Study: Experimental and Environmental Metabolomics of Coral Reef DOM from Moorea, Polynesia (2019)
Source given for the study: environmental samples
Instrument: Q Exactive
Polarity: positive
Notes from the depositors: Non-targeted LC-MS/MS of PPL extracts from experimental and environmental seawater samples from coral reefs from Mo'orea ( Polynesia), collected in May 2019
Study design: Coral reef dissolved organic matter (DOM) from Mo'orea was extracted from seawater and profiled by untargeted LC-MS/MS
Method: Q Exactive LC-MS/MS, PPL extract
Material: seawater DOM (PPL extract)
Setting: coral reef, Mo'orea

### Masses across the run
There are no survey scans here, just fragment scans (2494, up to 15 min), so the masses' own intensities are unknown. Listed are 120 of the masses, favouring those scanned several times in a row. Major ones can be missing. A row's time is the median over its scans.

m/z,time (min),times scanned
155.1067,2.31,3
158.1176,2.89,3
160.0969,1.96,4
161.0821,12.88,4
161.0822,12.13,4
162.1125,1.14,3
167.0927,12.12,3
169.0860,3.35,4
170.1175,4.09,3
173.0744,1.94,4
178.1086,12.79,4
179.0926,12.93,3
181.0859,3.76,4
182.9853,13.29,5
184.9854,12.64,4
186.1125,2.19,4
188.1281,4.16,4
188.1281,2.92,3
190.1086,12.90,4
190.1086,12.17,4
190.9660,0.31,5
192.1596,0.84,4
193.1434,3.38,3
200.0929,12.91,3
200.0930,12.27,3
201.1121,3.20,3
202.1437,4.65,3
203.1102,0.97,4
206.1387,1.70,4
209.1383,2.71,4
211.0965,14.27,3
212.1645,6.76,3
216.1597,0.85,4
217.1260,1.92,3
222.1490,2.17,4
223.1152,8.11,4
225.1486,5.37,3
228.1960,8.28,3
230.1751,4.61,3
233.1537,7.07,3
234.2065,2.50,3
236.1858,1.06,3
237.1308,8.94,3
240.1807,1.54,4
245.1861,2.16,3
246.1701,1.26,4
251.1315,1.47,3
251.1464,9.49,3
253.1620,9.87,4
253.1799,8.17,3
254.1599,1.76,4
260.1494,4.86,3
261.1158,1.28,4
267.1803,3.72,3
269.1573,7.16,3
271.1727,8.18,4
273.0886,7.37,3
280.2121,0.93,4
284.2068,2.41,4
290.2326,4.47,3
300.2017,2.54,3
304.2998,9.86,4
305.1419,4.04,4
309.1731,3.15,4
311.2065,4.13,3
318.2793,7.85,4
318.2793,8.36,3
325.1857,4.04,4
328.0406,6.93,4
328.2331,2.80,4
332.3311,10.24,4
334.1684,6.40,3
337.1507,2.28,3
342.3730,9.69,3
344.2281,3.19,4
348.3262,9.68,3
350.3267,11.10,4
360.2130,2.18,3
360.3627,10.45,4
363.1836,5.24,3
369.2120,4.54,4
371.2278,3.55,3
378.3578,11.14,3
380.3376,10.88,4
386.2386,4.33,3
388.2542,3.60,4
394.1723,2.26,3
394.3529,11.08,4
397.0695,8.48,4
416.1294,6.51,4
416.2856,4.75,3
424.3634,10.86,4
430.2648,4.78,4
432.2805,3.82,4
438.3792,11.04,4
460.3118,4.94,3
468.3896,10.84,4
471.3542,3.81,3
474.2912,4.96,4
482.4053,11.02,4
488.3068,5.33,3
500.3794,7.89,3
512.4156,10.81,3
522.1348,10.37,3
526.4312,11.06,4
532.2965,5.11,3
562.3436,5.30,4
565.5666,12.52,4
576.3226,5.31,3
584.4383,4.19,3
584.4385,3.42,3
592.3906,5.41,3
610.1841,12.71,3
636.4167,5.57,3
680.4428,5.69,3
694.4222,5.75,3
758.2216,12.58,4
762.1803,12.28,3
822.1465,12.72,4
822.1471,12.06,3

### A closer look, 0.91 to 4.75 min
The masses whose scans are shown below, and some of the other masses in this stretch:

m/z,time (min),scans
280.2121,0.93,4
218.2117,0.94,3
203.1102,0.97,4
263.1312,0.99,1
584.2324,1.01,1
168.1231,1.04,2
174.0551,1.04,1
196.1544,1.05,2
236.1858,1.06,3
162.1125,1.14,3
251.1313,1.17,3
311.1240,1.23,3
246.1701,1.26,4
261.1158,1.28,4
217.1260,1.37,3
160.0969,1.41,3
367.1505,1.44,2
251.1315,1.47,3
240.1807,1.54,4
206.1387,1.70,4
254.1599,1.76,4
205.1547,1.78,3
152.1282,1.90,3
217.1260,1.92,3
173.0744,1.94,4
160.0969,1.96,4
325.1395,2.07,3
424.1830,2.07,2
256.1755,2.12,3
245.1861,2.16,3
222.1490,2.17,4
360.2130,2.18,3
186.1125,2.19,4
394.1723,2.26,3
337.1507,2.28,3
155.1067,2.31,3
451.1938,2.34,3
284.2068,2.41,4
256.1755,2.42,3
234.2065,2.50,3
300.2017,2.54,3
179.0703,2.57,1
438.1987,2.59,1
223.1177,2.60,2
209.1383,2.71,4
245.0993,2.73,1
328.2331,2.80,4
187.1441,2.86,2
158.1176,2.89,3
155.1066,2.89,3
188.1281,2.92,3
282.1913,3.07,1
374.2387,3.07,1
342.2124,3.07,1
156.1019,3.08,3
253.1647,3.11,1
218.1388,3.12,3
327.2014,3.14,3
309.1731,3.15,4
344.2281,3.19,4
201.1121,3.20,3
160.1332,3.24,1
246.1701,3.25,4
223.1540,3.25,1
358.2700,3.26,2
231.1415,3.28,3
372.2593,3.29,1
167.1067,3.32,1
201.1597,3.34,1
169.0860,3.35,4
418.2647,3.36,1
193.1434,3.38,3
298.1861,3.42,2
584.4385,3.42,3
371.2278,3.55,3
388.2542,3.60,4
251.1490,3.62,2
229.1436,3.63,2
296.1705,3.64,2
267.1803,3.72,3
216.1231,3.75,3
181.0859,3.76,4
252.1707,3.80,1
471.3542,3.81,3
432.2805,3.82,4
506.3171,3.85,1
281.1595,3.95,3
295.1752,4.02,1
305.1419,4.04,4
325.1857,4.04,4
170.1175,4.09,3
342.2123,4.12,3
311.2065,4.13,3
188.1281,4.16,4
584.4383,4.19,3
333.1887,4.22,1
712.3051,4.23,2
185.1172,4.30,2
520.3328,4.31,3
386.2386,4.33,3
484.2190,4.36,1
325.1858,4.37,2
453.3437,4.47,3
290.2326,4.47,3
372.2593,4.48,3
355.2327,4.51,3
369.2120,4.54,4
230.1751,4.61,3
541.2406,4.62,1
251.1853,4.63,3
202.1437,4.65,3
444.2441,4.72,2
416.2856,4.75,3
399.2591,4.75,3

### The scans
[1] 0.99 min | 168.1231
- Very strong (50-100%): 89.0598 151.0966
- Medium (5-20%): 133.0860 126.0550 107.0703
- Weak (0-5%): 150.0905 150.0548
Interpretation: Likely Triethylene glycol, OCCOCCOCCO (C6H14O4, [M+NH4]+). (p = 0.81). Likely class: Organooxygen compounds.
Structure candidates for C6H14O4 [M+NH4]+, most likely first: Triethylene glycol, OCCOCCOCCO 0.81; none of these 0.19
Peak assignments: 89.0598 C4H9O2+; 107.0703 C4H11O3+ (loss of C2H7NO); 133.0860 C6H13O3+ (loss of H2O + NH3); 151.0966 C6H15O4+ (loss of NH3)

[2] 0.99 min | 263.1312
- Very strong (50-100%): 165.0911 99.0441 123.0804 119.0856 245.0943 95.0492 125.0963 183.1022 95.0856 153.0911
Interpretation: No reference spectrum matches. Candidate ion formulas, none certain: C12H23O4S+ 0.88. Top candidate: [M+H]+ of C12H22O4S. Assuming C12H23O4S+: fragments: 183.1022 C10H15O3+, 165.0911 C10H13O2+, 153.0911 C9H13O2+, 125.0963 C8H13O+, 123.0804 C8H11O+, 119.0856 C9H11+, 99.0441 C5H7O2+, 95.0856 C7H11+, 95.0492 C6H7O+.

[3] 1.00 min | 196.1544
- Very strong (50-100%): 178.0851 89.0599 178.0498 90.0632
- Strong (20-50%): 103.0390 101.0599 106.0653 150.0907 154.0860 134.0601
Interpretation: Tentative composition C8H22NO4+. This scan alone may not settle the call.

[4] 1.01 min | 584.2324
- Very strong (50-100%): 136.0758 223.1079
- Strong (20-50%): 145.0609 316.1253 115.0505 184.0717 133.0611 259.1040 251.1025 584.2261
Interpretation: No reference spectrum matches. Formula: undetermined. Small ions: 145.0609 C5H9N2O3+, 136.0758 C8H10NO+, 115.0505 C4H7N2O2+. Often a marker: 136.0758 (tyrosine immonium); isomers are possible.

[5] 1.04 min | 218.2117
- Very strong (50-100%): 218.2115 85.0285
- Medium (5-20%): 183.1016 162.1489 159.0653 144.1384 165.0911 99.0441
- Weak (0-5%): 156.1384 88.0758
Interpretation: Tentative composition C12H28NO2+.

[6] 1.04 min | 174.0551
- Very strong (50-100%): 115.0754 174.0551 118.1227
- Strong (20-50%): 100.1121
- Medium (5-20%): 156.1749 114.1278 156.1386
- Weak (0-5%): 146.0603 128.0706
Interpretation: Ion formula C10H8NO2+; adduct and structure open. This scan alone may not settle the call.

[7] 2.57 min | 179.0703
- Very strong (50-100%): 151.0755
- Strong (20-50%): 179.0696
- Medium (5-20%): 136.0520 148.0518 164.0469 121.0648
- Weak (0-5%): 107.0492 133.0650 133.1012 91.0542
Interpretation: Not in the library, but it fragments like 4-Methylcoumarin (Cc1cc(=O)oc2ccccc12) offset by +18.0106 = +H2O. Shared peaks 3, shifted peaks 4. That gives C10H11O3+. The scaffold is a hypothesis.
Peak assignments: 91.0542 C7H7+ (loss of C3H4O3); 121.0648 C8H9O+ (loss of C2H2O2); 133.0650 C9H9O+ (loss of CH2O2); 136.0520 C8H8O2+•; 151.0755 C9H11O2+ (loss of CO); 179.0696 C10H11O3+ precursor

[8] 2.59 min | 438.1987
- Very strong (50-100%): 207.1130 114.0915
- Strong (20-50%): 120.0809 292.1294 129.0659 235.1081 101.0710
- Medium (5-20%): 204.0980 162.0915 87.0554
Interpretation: Ion C19H28N5O7+, likely [M+H]+ of C19H27N5O7; structure open. (p = 0.97). Likely class: Polypeptides.
Structure candidates for C19H27N5O7 [M+H]+, most likely first: CC(NC(=O)CNC(=O)C(Cc1ccccc1)NC(=O)C(N)CO)C(=O)NCC(=O)O (in silico) 0.16; none of these 0.84
Peak assignments: 87.0554 C3H7N2O+; 101.0710 C4H9N2O+; 114.0915 C6H12NO+; 120.0809 C8H10N+; 129.0659 C5H9N2O2+; 162.0915 C10H12NO+; 204.0980 C7H14N3O4+; 207.1130 C11H15N2O2+; 235.1081 C12H15N2O3+; 292.1294 C14H18N3O4+ (loss of C5H10N2O3)

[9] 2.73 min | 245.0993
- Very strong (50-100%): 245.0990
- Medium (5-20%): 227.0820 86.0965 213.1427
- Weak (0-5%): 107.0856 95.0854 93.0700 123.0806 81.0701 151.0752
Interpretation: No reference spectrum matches. Formula: undetermined. Small ions: 107.0856 C8H11+, 95.0854 C7H11+, 93.0700 C7H9+, 86.0965 C5H12N+, 81.0701 C6H9+. Often a marker: 86.0965 (leucine or isoleucine immonium); isomers are possible.

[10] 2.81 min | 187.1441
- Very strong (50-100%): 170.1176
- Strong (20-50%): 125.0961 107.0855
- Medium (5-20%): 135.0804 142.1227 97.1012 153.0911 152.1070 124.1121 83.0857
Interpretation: Ion formula C9H19N2O2+; adduct and structure open. (p = 1.00).
Structure candidates for C9H18N2O2 [M+H]+, most likely first: nonanediamide, NC(=O)CCCCCCCC(N)=O 0.37; none of these 0.63
Peak assignments: 83.0857 C6H11+ (loss of C3H8N2O2); 97.1012 C7H13+ (loss of C2H6N2O2); 107.0855 C8H11+; 124.1121 C8H14N+ (loss of CH5NO2); 125.0961 C8H13O+ (loss of CH6N2O); 142.1227 C8H16NO+ (loss of CH3NO); 152.1070 C9H14NO+ (loss of H2O + NH3); 170.1176 C9H16NO2+ (loss of NH3)

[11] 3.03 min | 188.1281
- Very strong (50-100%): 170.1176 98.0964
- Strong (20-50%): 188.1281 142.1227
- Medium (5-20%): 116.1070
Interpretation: Ion formula C9H18NO3+; adduct and structure open. (p = 1.00).
Peak assignments: 98.0964 C6H12N+ (loss of C3H6O3); 116.1070 C6H14NO+ (loss of C3H4O2); 142.1227 C8H16NO+ (loss of CH2O2); 170.1176 C9H16NO2+ (loss of H2O); 188.1281 C9H18NO3+ precursor

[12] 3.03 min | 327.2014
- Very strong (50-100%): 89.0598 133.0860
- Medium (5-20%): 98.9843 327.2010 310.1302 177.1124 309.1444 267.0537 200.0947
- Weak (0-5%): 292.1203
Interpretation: Likely heptaethylene glycol, OCCOCCOCCOCCOCCOCCOCCO (C14H30O8, [M+H]+). (p = 0.86). Likely class: Organooxygen compounds.
Structure candidates for C14H30O8 [M+H]+, most likely first: heptaethylene glycol, OCCOCCOCCOCCOCCOCCOCCO 0.86; none of these 0.14
Peak assignments: 89.0598 C4H9O2+; 133.0860 C6H13O3+ (loss of C8H18O5); 177.1124 C8H17O4+ (loss of C6H14O4); 327.2010 C14H31O8+ precursor

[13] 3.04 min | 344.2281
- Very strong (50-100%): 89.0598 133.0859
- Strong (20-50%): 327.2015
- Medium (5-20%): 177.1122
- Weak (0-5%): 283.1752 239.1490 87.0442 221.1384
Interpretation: Elutes with scan 12, and the two masses fit one molecule, C14H30O8, as [M+H]+ there and [M+NH4]+ here. [M+NH4]+ of C14H30O8: heptaethylene glycol, OCCOCCOCCOCCOCCOCCOCCO. (p = 0.96). Likely class: Organooxygen compounds.
Structure candidates for C14H30O8 [M+NH4]+, most likely first: heptaethylene glycol, OCCOCCOCCOCCOCCOCCOCCO 0.96; none of these 0.04
Peak assignments: 89.0598 C4H9O2+; 133.0859 C6H13O3+; 177.1122 C8H17O4+; 327.2015 C14H31O8+ (loss of NH3)

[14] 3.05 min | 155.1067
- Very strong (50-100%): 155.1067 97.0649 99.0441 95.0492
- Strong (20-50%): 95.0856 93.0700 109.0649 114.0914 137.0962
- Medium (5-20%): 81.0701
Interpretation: Ion formula C9H15O2+; adduct and structure open. May be an in-source fragment. (p = 1.00).
Peak assignments: 81.0701 C6H9+ (loss of C3H6O2); 93.0700 C7H9+ (loss of C2H6O2); 95.0492 C6H7O+ (loss of C3H8O); 95.0856 C7H11+ (loss of C2H4O2); 97.0649 C6H9O+ (loss of C3H6O); 99.0441 C5H7O2+ (loss of C4H8); 109.0649 C7H9O+ (loss of C2H6O); 137.0962 C9H13O+ (loss of H2O); 155.1067 C9H15O2+ precursor

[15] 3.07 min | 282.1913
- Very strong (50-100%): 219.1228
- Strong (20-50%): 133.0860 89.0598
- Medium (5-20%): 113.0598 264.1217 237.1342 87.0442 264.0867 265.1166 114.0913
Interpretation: Ion C12H28NO6+, likely [M+NH4]+ of C12H24O6; structure open. (p = 0.91).
Structure candidates for C12H24O6 [M+NH4]+, most likely first: 18-Crown-6, C1COCCOCCOCCOCCOCCO1 0.12; none of these 0.88
Peak assignments: 87.0442 C4H7O2+; 89.0598 C4H9O2+ (loss of C8H19NO4); 113.0598 C6H9O2+; 133.0860 C6H13O3+ (loss of C6H15NO3); 219.1228 C10H19O5+; 237.1342 C10H21O6+ (loss of C2H7N)

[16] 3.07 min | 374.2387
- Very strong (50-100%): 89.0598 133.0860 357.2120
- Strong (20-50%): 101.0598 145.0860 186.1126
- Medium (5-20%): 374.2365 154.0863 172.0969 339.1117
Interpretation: Ion formula C15H36NO9+; adduct and structure open. (p = 1.00). Likely class: Glycerolipids.
Peak assignments: 89.0598 C4H9O2+; 101.0598 C5H9O2+; 133.0860 C6H13O3+; 145.0860 C7H13O3+; 154.0863 C8H12NO2+; 172.0969 C8H14NO3+; 186.1126 C9H16NO3+; 357.2120 C15H33O9+ (loss of NH3); 374.2365 C15H36NO9+ precursor

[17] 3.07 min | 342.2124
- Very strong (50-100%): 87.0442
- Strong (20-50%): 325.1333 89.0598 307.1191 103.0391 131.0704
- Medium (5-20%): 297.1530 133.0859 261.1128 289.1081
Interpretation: Ion C14H32NO8+, likely [M+NH4]+ of C14H28O8; structure open. (p = 0.98).
Peak assignments: 87.0442 C4H7O2+; 89.0598 C4H9O2+; 103.0391 C4H7O3+; 131.0704 C6H11O3+; 133.0859 C6H13O3+

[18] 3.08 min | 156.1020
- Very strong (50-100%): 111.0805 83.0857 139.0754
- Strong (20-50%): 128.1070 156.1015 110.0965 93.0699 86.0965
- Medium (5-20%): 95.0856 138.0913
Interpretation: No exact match. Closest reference: Norepinephrine, NCC(O)c1ccc(O)c(O)c1 ([M+H-H2O]+ 152.0706), shifted by +4.0313 (+H4). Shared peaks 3, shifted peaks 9. Ion formula C8H14NO2+. The formula is firmer than the structure.
Peak assignments: 83.0857 C6H11+ (loss of C2H3NO2); 93.0699 C7H9+ (loss of CH5NO2); 95.0856 C7H11+ (loss of CH3NO2); 110.0965 C7H12N+ (loss of CH2O2); 111.0805 C7H11O+ (loss of CH3NO); 128.1070 C7H14NO+ (loss of CO); 138.0913 C8H12NO+ (loss of H2O); 139.0754 C8H11O2+ (loss of NH3); 156.1015 C8H14NO2+ precursor

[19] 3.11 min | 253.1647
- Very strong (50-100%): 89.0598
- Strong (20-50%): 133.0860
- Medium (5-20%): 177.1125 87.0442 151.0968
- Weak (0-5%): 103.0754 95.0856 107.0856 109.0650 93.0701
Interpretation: Ion C11H25O6+, likely [M+H]+ of C11H24O6; structure open. (p = 0.95). Likely class: Organooxygen compounds.
Peak assignments: 87.0442 C4H7O2+; 89.0598 C4H9O2+ (loss of C7H16O4); 95.0856 C7H11+; 103.0754 C5H11O2+ (loss of C6H14O4); 107.0856 C8H11+; 109.0650 C7H9O+; 133.0860 C6H13O3+ (loss of C5H12O3); 151.0968 C6H15O4+ (loss of C5H10O2); 177.1125 C8H17O4+ (loss of C3H8O2)

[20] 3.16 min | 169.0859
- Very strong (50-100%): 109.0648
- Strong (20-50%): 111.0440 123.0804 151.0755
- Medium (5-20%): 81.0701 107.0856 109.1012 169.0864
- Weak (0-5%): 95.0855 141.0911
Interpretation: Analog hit: 3-hydroxy-4,6-nonadienoic acid | CCC=CC=CC(O)CC(=O)O | [M+H-H2O]+ | delta +15.9949 | +O. 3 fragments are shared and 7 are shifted. That gives C9H13O3+. The scaffold is a hypothesis.
Peak assignments: 81.0701 C6H9+ (loss of C3H4O3); 107.0856 C8H11+ (loss of CH2O3); 109.0648 C7H9O+ (loss of C2H4O2); 111.0440 C6H7O2+ (loss of C3H6O); 123.0804 C8H11O+ (loss of CH2O2); 151.0755 C9H11O2+ (loss of H2O); 169.0864 C9H13O3+ precursor

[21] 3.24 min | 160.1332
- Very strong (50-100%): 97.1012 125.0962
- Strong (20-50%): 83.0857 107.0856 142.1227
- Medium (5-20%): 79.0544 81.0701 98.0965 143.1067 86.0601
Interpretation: Ion formula C8H18NO2+; adduct and structure open. (p = 1.00).
Peak assignments: 79.0544 C6H7+; 81.0701 C6H9+; 83.0857 C6H11+ (loss of C2H7NO2); 86.0601 C4H8NO+ (loss of C4H10O); 97.1012 C7H13+ (loss of CH5NO2); 98.0965 C6H12N+ (loss of C2H6O2); 107.0856 C8H11+ (loss of 2 H2O + NH3); 125.0962 C8H13O+ (loss of H2O + NH3); 142.1227 C8H16NO+ (loss of H2O); 143.1067 C8H15O2+ (loss of NH3)

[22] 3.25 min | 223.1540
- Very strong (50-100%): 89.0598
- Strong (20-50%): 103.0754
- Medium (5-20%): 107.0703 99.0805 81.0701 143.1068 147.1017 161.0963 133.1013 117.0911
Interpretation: Ion C10H23O5+, likely [M+H]+ of C10H22O5; structure open. (p = 0.94).
Structure candidates for C10H22O5 [M+H]+, most likely first: CC(O)COC(C)COCCOCCO (in silico) 0.16; 2-[2-[2-(2-hydroxyethoxy)ethoxy]propoxy]propan-1-ol, CC(CO)OCC(C)OCCOCCO 0.08; CC(CO)OC(C)COCCOCCO (in silico) 0.03; none of these 0.73
Peak assignments: 81.0701 C6H9+; 89.0598 C4H9O2+ (loss of C6H14O3); 99.0805 C6H11O+; 103.0754 C5H11O2+ (loss of C5H12O3); 107.0703 C4H11O3+ (loss of C6H12O2); 117.0911 C6H13O2+ (loss of C4H10O3); 133.1013 C10H13+; 143.1068 C8H15O2+; 147.1017 C7H15O3+ (loss of C3H8O2)

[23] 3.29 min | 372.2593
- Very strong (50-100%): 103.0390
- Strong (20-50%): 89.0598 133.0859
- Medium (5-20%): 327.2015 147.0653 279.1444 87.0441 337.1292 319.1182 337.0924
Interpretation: Ion C16H38NO8+, likely [M+NH4]+ of C16H34O8; structure open. (p = 0.94).
Peak assignments: 87.0441 C4H7O2+; 89.0598 C4H9O2+; 103.0390 C4H7O3+; 133.0859 C6H13O3+; 147.0653 C6H11O4+; 327.2015 C14H31O8+ (loss of C2H7N)

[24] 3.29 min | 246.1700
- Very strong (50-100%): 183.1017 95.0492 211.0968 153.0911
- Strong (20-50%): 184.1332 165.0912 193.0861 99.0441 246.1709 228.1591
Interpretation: Ion formula C12H24NO4+; adduct and structure open. (p = 1.00).
Peak assignments: 95.0492 C6H7O+; 99.0441 C5H7O2+ (loss of C7H17NO2); 153.0911 C9H13O2+; 165.0912 C10H13O2+; 183.1017 C10H15O3+; 184.1332 C10H18NO2+ (loss of C2H6O2); 228.1591 C12H22NO3+ (loss of H2O); 246.1709 C12H24NO4+ precursor

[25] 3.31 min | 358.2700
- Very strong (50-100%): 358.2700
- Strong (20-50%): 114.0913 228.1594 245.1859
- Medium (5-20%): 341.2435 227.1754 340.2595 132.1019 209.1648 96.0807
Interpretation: Ion formula C18H36N3O4+; adduct and structure open. (p = 1.00).
Peak assignments: 96.0807 C6H10N+; 114.0913 C6H12NO+; 132.1019 C6H14NO2+; 209.1648 C12H21N2O+ (loss of C6H15NO3); 227.1754 C12H23N2O2+ (loss of C6H13NO2); 228.1594 C12H22NO3+ (loss of C6H14N2O); 245.1859 C12H25N2O3+ (loss of C6H11NO); 340.2595 C18H34N3O3+ (loss of H2O); 341.2435 C18H33N2O4+ (loss of NH3); 358.2700 C18H36N3O4+ precursor

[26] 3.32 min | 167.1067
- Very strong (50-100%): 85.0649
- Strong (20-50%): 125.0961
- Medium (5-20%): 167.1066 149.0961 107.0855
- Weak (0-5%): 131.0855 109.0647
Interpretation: Ion formula C10H15O2+; adduct and structure open. (p = 1.00).
Peak assignments: 85.0649 C5H9O+ (loss of C5H6O); 107.0855 C8H11+ (loss of C2H4O2); 125.0961 C8H13O+ (loss of C2H2O); 149.0961 C10H13O+ (loss of H2O); 167.1066 C10H15O2+ precursor

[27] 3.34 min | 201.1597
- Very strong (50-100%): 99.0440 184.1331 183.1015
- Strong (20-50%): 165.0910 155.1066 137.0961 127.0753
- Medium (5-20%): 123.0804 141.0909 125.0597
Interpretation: Ion formula C10H21N2O2+; adduct and structure open. (p = 0.95).
Peak assignments: 99.0440 C5H7O2+ (loss of C5H14N2); 123.0804 C8H11O+; 127.0753 C7H11O2+ (loss of C3H10N2); 137.0961 C9H13O+; 141.0909 C8H13O2+ (loss of C2H8N2); 155.1066 C9H15O2+ (loss of CH6N2); 184.1331 C10H18NO2+ (loss of NH3)

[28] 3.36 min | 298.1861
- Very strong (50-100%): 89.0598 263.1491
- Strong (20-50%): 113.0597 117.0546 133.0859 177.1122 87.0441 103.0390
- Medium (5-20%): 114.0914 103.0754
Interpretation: Ion formula C12H28NO7+; adduct and structure open. (p = 0.99).
Peak assignments: 87.0441 C4H7O2+; 89.0598 C4H9O2+; 103.0390 C4H7O3+; 103.0754 C5H11O2+ (loss of C7H17NO5); 113.0597 C6H9O2+; 117.0546 C5H9O3+; 133.0859 C6H13O3+ (loss of C6H15NO4); 177.1122 C8H17O4+ (loss of C4H11NO3); 263.1491 C12H23O6+ (loss of H2O + NH3)

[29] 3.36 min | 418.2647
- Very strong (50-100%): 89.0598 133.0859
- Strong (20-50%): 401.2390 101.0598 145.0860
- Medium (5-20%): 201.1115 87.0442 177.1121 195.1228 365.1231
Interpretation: Ion C17H40NO10+, likely [M+NH4]+ of C17H36O10; structure open. (p = 0.99).
Peak assignments: 87.0442 C4H7O2+; 89.0598 C4H9O2+; 101.0598 C5H9O2+; 133.0859 C6H13O3+; 145.0860 C7H13O3+; 177.1121 C8H17O4+; 195.1228 C8H19O5+; 201.1115 C10H17O4+; 401.2390 C17H37O10+ (loss of NH3)

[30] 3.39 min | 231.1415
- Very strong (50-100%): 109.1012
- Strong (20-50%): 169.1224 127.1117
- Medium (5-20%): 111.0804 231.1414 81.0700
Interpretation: Ion formula C12H23O2S+; adduct and structure open. (p = 0.99).
Peak assignments: 81.0700 C6H9+ (loss of C6H14O2S); 109.1012 C8H13+ (loss of C4H10O2S); 111.0804 C7H11O+ (loss of C5H12OS); 127.1117 C8H15O+ (loss of C4H8OS); 169.1224 C10H17O2+ (loss of C2H6S); 231.1414 C12H23O2S+ precursor

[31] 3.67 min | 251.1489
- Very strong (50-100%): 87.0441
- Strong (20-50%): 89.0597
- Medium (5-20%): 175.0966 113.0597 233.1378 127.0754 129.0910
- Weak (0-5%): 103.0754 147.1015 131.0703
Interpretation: Ion C11H23O6+, likely [M+H]+ of C11H22O6; structure open. (p = 0.99).
Peak assignments: 87.0441 C4H7O2+ (loss of C7H16O4); 89.0597 C4H9O2+ (loss of C7H14O4); 103.0754 C5H11O2+ (loss of C6H12O4); 113.0597 C6H9O2+; 127.0754 C7H11O2+; 129.0910 C7H13O2+ (loss of C4H10O4); 175.0966 C8H15O4+ (loss of C3H8O2); 233.1378 C11H21O5+ (loss of H2O)

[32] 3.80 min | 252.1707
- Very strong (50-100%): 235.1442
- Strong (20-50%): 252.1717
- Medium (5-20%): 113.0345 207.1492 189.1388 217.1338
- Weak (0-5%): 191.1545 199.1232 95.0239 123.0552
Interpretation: Ion C13H22N3O2+, likely [M+H]+ of C13H21N3O2; structure open. (p = 0.75).
Structure candidates for C13H21N3O2 [M+H]+, most likely first: NC(=O)CCCCCCCCC(=O)c1cnc[nH]1 (in silico) 0.17; none of these 0.83
Peak assignments: 113.0345 C4H5N2O2+ (loss of C9H17N); 189.1388 C12H17N2+ (loss of CH5NO2); 191.1545 C12H19N2+ (loss of CH3NO2); 199.1232 C13H15N2+ (loss of 2 H2O + NH3); 207.1492 C12H19N2O+ (loss of CH3NO); 217.1338 C13H17N2O+ (loss of H2O + NH3); 235.1442 C13H19N2O2+ (loss of NH3); 252.1717 C13H22N3O2+ precursor

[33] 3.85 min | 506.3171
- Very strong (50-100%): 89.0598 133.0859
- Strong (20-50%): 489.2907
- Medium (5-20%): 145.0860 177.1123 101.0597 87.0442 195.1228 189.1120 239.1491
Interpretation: Level 3: related to the [M+NH4]+ ion of dodecaethylene glycol, OCCOCCOCCOCCOCCOCCOCCOCCOCCOCCOCCOCCO, with -C3H6O (-58.0419 Da). (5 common, 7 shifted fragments) Likely C21H44O12, observed as [M+NH4]+. Treat the relationship as a lead only.
Peak assignments: 87.0442 C4H7O2+; 89.0598 C4H9O2+; 133.0859 C6H13O3+; 177.1123 C8H17O4+; 489.2907 C21H45O12+ (loss of NH3)

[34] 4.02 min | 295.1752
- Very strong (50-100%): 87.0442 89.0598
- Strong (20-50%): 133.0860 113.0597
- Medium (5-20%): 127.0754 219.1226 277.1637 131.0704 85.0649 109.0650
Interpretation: Ion C13H27O7+, likely [M+H]+ of C13H26O7; structure open. (p = 0.85).
Peak assignments: 85.0649 C5H9O+; 87.0442 C4H7O2+; 89.0598 C4H9O2+; 109.0650 C7H9O+; 113.0597 C6H9O2+; 127.0754 C7H11O2+; 131.0704 C6H11O3+ (loss of C7H16O4); 133.0860 C6H13O3+ (loss of C7H14O4); 219.1226 C10H19O5+ (loss of C3H8O2); 277.1637 C13H25O6+ (loss of H2O)

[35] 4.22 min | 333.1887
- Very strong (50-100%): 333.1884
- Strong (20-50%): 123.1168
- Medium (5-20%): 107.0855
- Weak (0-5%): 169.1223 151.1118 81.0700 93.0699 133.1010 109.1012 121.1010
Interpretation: Ion C14H30NaO7+, likely [M+Na]+ of C14H30O7; structure open. This ion alone may not settle the call. (p = 0.93).
Peak assignments: 81.0700 C6H9+; 93.0699 C7H9+; 107.0855 C8H11+; 109.1012 C8H13+; 123.1168 C9H15+; 133.1010 C10H13+; 151.1118 C10H15O+; 169.1223 C10H17O2+; 333.1884 C14H30NaO7+ precursor

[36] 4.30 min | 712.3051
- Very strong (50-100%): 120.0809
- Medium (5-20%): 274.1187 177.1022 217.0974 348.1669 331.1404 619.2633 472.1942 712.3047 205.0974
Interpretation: Ion C32H42N9O10+, likely [M+H]+ of C32H41N9O10; structure open. (p = 0.97). Likely class: Polypeptides.
Peak assignments: 120.0809 C8H10N+; 177.1022 C10H13N2O+; 205.0974 C11H13N2O2+; 217.0974 C12H13N2O2+; 274.1187 C14H16N3O3+; 331.1404 C16H19N4O4+; 348.1669 C16H22N5O4+; 619.2633 C30H35N8O7+ (loss of C2H7NO3); 712.3047 C32H42N9O10+ precursor

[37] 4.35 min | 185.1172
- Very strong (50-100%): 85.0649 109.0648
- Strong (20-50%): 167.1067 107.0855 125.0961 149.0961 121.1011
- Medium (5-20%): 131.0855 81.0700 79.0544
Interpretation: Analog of 6-[(2Z)-pent-2-en-1-yl]oxan-2-one (CCC=CCC1CCCC(=O)O1); mass difference +15.9949, +O. 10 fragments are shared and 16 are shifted. So [M+H]+ of C10H16O3. Treat the relationship as a lead only.
Peak assignments: 79.0544 C6H7+ (loss of C4H10O3); 81.0700 C6H9+ (loss of C4H8O3); 85.0649 C5H9O+ (loss of C5H8O2); 107.0855 C8H11+ (loss of C2H6O3); 109.0648 C7H9O+ (loss of C3H8O2); 125.0961 C8H13O+ (loss of C2H4O2); 149.0961 C10H13O+ (loss of 2 H2O); 167.1067 C10H15O2+ (loss of H2O)

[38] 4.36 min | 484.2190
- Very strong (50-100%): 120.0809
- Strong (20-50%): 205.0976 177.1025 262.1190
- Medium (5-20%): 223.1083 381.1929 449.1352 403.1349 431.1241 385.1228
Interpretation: Ion C24H30N5O6+, likely [M+H]+ of C24H29N5O6; structure open. (p = 0.98).
Structure candidates for C24H29N5O6 [M+H]+, most likely first: NC(Cc1ccccc1)C(=O)NCC(=O)NCC(=O)NC(Cc1ccccc1)C(=O)NCC(=O)O (in silico) 0.13; none of these 0.87
Peak assignments: 120.0809 C8H10N+; 177.1025 C10H13N2O+; 205.0976 C11H13N2O2+; 223.1083 C11H15N2O3+; 262.1190 C13H16N3O3+; 381.1929 C21H25N4O3+ (loss of C3H5NO3)

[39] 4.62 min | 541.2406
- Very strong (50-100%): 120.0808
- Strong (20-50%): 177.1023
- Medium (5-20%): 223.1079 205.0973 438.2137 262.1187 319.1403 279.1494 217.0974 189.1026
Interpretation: Ion C26H33N6O7+, likely [M+H]+ of C26H32N6O7; structure open. (p = 1.00).
Peak assignments: 120.0808 C8H10N+; 177.1023 C10H13N2O+; 189.1026 C11H13N2O+; 205.0973 C11H13N2O2+; 217.0974 C12H13N2O2+; 223.1079 C11H15N2O3+; 262.1187 C13H16N3O3+; 279.1494 C18H19N2O+; 319.1403 C15H19N4O4+; 438.2137 C23H28N5O4+ (loss of C3H5NO3)

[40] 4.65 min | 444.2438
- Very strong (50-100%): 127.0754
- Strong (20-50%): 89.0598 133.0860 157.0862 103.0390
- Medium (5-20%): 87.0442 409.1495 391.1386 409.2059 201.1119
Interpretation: Ion C18H38NO11+, likely [M+NH4]+ of C18H34O11; structure open. (p = 0.98).
Peak assignments: 87.0442 C4H7O2+; 89.0598 C4H9O2+; 103.0390 C4H7O3+; 127.0754 C7H11O2+; 133.0860 C6H13O3+; 157.0862 C8H13O3+; 201.1119 C10H17O4+; 409.2059 C18H33O10+ (loss of H2O + NH3)

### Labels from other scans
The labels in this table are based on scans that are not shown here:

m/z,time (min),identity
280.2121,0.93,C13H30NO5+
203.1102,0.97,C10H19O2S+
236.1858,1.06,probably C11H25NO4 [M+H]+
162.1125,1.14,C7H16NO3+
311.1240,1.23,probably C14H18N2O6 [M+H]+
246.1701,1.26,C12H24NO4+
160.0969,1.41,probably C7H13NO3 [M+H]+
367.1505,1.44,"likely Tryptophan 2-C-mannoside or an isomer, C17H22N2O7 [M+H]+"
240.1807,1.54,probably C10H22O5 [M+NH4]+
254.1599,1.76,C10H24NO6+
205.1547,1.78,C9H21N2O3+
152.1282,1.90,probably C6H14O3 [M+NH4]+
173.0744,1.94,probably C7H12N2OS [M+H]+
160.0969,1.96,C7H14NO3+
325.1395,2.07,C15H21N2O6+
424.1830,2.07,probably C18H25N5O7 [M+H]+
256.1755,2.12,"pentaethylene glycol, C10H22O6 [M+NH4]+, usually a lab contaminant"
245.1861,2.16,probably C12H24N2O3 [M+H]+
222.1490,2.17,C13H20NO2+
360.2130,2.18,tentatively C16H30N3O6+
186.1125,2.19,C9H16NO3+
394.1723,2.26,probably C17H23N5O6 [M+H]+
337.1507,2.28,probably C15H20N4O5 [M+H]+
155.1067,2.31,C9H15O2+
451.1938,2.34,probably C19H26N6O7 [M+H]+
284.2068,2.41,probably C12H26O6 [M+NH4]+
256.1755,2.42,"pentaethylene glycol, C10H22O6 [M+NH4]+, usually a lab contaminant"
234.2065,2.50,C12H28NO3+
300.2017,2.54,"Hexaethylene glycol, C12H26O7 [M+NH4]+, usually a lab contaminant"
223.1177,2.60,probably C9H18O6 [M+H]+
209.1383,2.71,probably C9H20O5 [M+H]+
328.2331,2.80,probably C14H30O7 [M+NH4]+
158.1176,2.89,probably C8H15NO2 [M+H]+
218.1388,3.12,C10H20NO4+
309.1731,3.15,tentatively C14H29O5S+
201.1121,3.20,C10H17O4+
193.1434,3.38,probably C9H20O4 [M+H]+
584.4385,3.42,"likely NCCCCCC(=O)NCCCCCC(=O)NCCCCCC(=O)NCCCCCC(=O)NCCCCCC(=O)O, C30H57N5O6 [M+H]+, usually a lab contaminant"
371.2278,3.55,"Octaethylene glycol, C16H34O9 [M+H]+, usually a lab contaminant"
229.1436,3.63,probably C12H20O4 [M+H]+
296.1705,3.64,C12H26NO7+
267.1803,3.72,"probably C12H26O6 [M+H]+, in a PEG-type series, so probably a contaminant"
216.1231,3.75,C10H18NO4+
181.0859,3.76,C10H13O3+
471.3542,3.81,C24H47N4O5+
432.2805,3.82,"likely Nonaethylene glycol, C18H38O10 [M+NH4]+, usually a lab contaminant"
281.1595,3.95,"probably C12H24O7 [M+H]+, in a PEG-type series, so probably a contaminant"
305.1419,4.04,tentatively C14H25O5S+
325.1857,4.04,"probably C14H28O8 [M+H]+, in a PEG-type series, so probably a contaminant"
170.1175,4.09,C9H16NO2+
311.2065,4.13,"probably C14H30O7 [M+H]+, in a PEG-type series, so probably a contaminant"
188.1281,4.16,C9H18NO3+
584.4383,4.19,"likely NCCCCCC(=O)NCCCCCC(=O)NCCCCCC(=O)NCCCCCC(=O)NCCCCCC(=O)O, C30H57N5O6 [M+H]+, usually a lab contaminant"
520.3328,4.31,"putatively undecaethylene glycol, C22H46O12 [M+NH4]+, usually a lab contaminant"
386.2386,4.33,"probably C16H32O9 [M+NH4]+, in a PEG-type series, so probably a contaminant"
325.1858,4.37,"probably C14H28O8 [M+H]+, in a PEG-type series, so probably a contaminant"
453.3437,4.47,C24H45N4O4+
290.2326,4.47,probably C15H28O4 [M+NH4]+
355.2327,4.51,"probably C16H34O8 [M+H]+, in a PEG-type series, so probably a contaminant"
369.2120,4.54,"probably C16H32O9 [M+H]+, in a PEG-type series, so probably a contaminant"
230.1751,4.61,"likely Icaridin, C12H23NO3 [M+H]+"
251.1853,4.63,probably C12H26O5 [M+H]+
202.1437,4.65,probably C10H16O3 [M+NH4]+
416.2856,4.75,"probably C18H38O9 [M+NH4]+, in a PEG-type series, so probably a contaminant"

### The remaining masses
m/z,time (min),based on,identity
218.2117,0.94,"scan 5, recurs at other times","tentatively C12H28NO2+ (perhaps background, or a peak's tail)"
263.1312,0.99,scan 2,unknown
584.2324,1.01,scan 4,unknown
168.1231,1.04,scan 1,"likely Triethylene glycol, C6H14O4 [M+NH4]+, usually a lab contaminant"
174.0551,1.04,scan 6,probably C10H8NO2+
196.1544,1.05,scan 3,tentatively C8H22NO4+
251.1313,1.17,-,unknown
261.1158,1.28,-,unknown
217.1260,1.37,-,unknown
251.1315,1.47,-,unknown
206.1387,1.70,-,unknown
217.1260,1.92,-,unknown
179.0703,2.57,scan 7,C10H11O3+
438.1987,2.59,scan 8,probably C19H27N5O7 [M+H]+
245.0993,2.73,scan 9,unknown
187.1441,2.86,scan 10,C9H19N2O2+
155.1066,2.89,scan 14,C9H15O2+
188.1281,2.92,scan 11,C9H18NO3+
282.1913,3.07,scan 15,probably C12H24O6 [M+NH4]+
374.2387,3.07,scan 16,"C15H36NO9+, in a PEG-type series, so probably a contaminant"
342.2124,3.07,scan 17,"probably C14H28O8 [M+NH4]+, in a PEG-type series, so probably a contaminant"
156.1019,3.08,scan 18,C8H14NO2+
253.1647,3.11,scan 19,probably C11H24O6 [M+H]+
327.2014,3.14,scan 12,"likely heptaethylene glycol, C14H30O8 [M+H]+, usually a lab contaminant"
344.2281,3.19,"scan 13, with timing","probably [M+NH4]+ of the molecule that gives 327.2014 (likely heptaethylene glycol), usually a lab contaminant"
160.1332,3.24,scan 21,C8H18NO2+
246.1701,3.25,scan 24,C12H24NO4+
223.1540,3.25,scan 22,"probably C10H22O5 [M+H]+, in a PEG-type series, so probably a contaminant"
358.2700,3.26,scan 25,C18H36N3O4+
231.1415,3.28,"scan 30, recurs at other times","C12H23O2S+ (perhaps background, or a peak's tail)"
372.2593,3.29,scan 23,probably C16H34O8 [M+NH4]+
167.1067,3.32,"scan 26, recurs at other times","C10H15O2+ (perhaps background, or a peak's tail)"
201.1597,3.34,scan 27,C10H21N2O2+
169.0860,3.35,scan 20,C9H13O3+
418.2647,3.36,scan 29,"probably C17H36O10 [M+NH4]+, in a PEG-type series, so probably a contaminant"
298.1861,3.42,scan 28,"C12H28NO7+, in a PEG-type series, so probably a contaminant"
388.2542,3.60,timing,"probably [M+NH4]+ of the molecule that gives 371.2278 (Octaethylene glycol), usually a lab contaminant"
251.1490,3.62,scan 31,probably C11H22O6 [M+H]+
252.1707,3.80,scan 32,probably C13H21N3O2 [M+H]+
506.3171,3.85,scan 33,"probably C21H44O12 [M+NH4]+, in a PEG-type series, so probably a contaminant"
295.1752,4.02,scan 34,probably C13H26O7 [M+H]+
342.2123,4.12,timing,"probably [M+NH4]+ of the molecule that gives 325.1857 (C14H28O8), in a PEG-type series, so probably a contaminant"
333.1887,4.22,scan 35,probably C14H30O7 [M+Na]+
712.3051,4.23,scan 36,probably C32H41N9O10 [M+H]+
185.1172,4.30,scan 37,probably C10H16O3 [M+H]+
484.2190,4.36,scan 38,probably C24H29N5O6 [M+H]+
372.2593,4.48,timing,"probably [M+NH4]+ of the molecule that gives 355.2327 (C16H34O8), in a PEG-type series, so probably a contaminant"
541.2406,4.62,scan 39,probably C26H32N6O7 [M+H]+
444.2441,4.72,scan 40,"probably C18H34O11 [M+NH4]+, in a PEG-type series, so probably a contaminant"
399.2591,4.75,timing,"probably [M+H]+ of the molecule that gives 416.2856 (C18H38O9), in a PEG-type series, so probably a contaminant"

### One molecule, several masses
- At 3.14 min, 2 masses probably come from one molecule, likely heptaethylene glycol (C14H30O8), usually a lab contaminant: 327.2014 [M+H]+ and 344.2281 [M+NH4]+.
- At 3.55 min, 2 masses probably come from one molecule, Octaethylene glycol (C16H34O9), usually a lab contaminant: 371.2278 [M+H]+ and 388.2542 [M+NH4]+.
- At 4.04 min, 2 masses probably come from one molecule, C14H28O8, in a PEG-type series, so probably a contaminant: 325.1857 [M+H]+ and 342.2123 [M+NH4]+.
- At 4.51 min, 2 masses probably come from one molecule, C16H34O8, in a PEG-type series, so probably a contaminant: 355.2327 [M+H]+ and 372.2593 [M+NH4]+.
- At 4.75 min, 2 masses probably come from one molecule, C18H38O9, in a PEG-type series, so probably a contaminant: 416.2856 [M+NH4]+ and 399.2591 [M+H]+.